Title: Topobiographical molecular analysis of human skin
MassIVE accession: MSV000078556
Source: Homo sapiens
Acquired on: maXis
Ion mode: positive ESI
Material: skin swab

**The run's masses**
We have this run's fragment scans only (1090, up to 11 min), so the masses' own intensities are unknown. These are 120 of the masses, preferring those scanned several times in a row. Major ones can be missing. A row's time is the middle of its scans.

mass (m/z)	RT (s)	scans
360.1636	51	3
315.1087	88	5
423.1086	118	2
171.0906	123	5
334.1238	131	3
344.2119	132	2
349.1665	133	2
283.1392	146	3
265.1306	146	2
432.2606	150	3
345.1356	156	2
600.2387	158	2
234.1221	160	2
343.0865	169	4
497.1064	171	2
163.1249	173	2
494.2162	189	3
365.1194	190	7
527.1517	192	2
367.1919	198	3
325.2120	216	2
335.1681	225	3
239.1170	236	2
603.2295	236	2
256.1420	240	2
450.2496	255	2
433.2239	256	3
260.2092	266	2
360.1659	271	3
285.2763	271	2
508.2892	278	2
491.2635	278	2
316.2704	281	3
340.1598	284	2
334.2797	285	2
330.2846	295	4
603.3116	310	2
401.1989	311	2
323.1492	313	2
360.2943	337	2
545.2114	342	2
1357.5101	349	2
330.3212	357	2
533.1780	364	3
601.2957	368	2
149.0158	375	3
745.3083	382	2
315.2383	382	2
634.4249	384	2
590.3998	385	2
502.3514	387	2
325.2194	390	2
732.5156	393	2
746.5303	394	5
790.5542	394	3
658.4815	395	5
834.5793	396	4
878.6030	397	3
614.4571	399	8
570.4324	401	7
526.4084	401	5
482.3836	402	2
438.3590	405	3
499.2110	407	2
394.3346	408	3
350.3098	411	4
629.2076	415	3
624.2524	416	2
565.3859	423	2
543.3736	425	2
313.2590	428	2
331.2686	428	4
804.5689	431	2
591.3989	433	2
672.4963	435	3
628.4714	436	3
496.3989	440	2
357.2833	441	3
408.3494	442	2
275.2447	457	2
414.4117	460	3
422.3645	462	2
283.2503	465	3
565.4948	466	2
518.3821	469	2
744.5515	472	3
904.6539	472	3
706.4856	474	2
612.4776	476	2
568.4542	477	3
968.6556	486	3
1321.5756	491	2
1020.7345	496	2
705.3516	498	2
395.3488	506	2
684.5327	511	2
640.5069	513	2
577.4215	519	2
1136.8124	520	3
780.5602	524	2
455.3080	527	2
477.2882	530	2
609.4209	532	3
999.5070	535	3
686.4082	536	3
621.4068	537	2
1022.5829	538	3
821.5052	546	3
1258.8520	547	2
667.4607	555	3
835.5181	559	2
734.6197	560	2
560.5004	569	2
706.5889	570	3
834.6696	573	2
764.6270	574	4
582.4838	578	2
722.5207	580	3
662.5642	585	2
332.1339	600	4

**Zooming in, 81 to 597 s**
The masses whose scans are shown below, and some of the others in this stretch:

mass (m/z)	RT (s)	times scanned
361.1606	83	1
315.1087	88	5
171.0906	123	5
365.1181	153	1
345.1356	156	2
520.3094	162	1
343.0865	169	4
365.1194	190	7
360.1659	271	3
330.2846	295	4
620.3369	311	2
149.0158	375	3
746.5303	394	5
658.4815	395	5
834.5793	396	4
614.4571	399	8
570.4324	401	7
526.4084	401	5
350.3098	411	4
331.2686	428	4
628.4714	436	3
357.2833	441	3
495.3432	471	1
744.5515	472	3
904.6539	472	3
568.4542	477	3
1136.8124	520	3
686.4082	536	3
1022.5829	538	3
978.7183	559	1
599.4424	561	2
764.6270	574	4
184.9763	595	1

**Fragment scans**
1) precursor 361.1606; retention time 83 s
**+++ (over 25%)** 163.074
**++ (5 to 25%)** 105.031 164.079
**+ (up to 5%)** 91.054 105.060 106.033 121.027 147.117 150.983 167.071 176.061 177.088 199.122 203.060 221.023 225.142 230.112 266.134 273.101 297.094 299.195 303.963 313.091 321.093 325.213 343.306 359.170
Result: Ion formula probably C20H25O6+. This ion alone may not settle the call. (p = 0.50).
Peak formulas, by exact mass:
  m/z 163.074 C10H11O2+
  m/z 105.031 C7H5O+

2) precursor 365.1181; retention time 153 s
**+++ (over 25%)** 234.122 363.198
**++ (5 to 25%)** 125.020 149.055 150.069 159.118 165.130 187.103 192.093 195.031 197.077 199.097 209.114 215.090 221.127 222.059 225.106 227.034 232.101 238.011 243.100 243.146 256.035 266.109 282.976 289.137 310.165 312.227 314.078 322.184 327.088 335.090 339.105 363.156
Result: Ion formula probably C16H22NaO8+. This ion alone may not settle the call.

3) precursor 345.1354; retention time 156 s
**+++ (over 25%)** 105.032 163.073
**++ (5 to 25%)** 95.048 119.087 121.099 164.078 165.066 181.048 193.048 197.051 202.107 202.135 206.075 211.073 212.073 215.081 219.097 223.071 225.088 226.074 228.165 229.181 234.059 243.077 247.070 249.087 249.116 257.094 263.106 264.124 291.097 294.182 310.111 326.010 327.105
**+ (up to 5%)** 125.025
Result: Ion formula probably C19H21O6+. This scan alone may not settle the call. (p = 0.80).
Peak formulas, by exact mass:
  m/z 291.097 C19H15O3+
  m/z 263.106 C18H15O2+
  m/z 249.087 C17H13O2+
  m/z 243.077 C18H11O+
  m/z 225.088 C15H13O2+
  m/z 211.073 C14H11O2+
  m/z 193.048 C10H9O4+
  m/z 181.048 C9H9O4+
  m/z 163.073 C10H11O2+
  m/z 121.099 C9H13+
  m/z 105.032 C7H5O+
  m/z 95.048 C6H7O+

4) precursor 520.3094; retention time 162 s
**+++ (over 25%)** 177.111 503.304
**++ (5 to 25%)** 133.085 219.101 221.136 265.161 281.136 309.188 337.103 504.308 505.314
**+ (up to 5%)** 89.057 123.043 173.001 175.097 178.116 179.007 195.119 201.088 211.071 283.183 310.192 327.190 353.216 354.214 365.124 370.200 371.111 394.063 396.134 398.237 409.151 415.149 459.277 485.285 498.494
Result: Ion formula probably C29H46NO5S+. This spectrum alone may not be enough to confirm it. (p = 0.51).
Peak formulas, by exact mass:
  m/z 309.188 C18H29O2S+
  m/z 265.161 C16H25OS+

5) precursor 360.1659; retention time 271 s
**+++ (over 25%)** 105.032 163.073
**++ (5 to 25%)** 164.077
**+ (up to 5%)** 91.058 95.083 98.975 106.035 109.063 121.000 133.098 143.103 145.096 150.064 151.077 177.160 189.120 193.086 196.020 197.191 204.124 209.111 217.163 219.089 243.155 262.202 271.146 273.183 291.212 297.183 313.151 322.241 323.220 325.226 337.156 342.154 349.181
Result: Ion C16H26NO8+, likely [M+NH4]+ of C16H22O8; structure open. This scan alone may not settle the call. (p = 0.71).
Peak formulas, by exact mass:
  m/z 163.073 C10H11O2+
  m/z 105.032 C7H5O+

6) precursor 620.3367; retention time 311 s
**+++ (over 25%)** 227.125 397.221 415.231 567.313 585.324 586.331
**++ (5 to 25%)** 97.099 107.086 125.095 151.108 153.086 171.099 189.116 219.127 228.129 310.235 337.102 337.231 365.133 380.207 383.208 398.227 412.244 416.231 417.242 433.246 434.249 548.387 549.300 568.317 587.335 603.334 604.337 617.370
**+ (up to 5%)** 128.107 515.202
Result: Ion formula probably C30H51O13+. The selected precursor is its M+1 isotope peak. (p = 0.57)

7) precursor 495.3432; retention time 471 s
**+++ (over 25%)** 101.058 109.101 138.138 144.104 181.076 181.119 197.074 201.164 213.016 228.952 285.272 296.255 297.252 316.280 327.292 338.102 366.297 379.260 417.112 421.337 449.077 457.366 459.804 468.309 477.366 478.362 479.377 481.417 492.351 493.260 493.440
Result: Ion formula probably C30H48NaO4+. This ion alone may not settle the call.

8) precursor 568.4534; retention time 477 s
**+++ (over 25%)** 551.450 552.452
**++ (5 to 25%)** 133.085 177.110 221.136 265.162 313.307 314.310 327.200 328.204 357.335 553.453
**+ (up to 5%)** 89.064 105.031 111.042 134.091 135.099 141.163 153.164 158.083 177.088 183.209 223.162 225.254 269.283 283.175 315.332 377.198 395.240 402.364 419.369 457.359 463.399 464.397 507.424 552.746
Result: Ion formula probably C33H62NO6+. This spectrum alone may not be enough to confirm it. (p = 0.53).
Peak formulas, by exact mass:
  m/z 357.335 C22H45O3+
  m/z 313.307 C20H41O2+
  m/z 265.162 C12H25O6+
  m/z 177.088 C11H13O2+

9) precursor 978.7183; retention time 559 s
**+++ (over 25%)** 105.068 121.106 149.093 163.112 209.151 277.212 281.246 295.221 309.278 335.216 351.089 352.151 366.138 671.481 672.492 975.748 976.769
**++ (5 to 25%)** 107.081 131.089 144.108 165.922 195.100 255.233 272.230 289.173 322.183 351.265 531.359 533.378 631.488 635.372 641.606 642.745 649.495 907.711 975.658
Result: Ion formula probably C56H101NO10P+. (p = 0.58).
Peak formulas, by exact mass:
  m/z 672.492 C37H71NO7P+
  m/z 335.216 C20H31O4+
  m/z 322.183 C14H28NO7+
  m/z 309.278 C20H37O2+
  m/z 281.246 C18H33O2+
  m/z 277.212 C18H29O2+
  m/z 255.233 C16H31O2+
  m/z 209.151 C13H21O2+
  m/z 195.100 C11H15O3+
  m/z 163.112 C11H15O+
  m/z 105.068 C8H9+

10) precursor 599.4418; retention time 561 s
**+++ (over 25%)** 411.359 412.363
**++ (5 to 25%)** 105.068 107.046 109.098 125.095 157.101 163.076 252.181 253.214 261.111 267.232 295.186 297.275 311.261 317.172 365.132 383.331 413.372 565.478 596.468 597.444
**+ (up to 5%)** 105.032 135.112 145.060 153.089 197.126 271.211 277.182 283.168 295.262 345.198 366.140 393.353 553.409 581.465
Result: Ion formula probably C36H59N2O5+. (p = 0.54).
Peak formulas, by exact mass:
  m/z 393.353 C29H45+
  m/z 383.331 C27H43O+
  m/z 317.172 C19H25O4+
  m/z 297.275 C19H37O2+
  m/z 295.262 C19H35O2+
  m/z 295.186 C17H27O4+
  m/z 267.232 C17H31O2+
  m/z 261.111 C15H17O4+
  m/z 253.214 C16H29O2+
  m/z 252.181 C11H26NO5+
  m/z 163.076 C10H11O2+
  m/z 157.101 C12H13+
  m/z 153.089 C9H13O2+
  m/z 125.095 C8H13O+
  m/z 107.046 C2H7N2O3+
  m/z 105.068 C8H9+

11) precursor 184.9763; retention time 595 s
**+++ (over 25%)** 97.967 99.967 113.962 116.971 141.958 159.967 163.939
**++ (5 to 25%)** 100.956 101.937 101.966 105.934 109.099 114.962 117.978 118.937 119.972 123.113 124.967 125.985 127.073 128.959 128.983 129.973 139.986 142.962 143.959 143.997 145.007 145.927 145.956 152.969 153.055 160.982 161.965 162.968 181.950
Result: Reads as inorganic or metal-containing ion. This scan alone may not settle the call. (p = 0.76)

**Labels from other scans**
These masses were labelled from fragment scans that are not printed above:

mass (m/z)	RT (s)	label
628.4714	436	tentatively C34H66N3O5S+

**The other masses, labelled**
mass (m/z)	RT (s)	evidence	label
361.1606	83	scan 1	tentatively C20H25O6+
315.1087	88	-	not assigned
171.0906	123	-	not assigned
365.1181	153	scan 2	tentatively C16H22NaO8+
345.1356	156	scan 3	tentatively C19H21O6+
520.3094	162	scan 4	tentatively C29H46NO5S+, in a PEG-type series, so probably a contaminant
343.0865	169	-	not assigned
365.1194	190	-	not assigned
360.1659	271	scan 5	probably C16H22O8 [M+NH4]+
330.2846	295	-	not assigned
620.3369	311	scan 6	perhaps an isotope peak of C30H51O13+
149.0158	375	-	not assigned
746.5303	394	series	likely an ethoxylated polymer, one of a series 44.026 Da apart in neutral mass
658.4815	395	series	likely an ethoxylated polymer, one of a series 44.026 Da apart in neutral mass
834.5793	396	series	likely an ethoxylated polymer, one of a series 44.026 Da apart in neutral mass
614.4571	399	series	likely an ethoxylated polymer, one of a series 44.026 Da apart in neutral mass
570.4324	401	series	likely an ethoxylated polymer, one of a series 44.026 Da apart in neutral mass
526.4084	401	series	likely an ethoxylated polymer, one of a series 44.026 Da apart in neutral mass
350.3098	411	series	likely an ethoxylated polymer, one of a series 44.026 Da apart in neutral mass
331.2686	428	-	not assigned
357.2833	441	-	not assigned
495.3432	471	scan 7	tentatively C30H48NaO4+
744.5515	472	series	likely an ethoxylated polymer, one of a series 44.026 Da apart in neutral mass
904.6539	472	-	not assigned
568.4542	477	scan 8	tentatively C33H62NO6+, in a PEG-type series, so probably a contaminant
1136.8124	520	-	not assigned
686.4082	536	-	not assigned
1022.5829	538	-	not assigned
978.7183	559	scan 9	tentatively C56H101NO10P+
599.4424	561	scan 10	tentatively C36H59N2O5+
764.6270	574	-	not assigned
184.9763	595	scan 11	probably an inorganic or metal-containing ion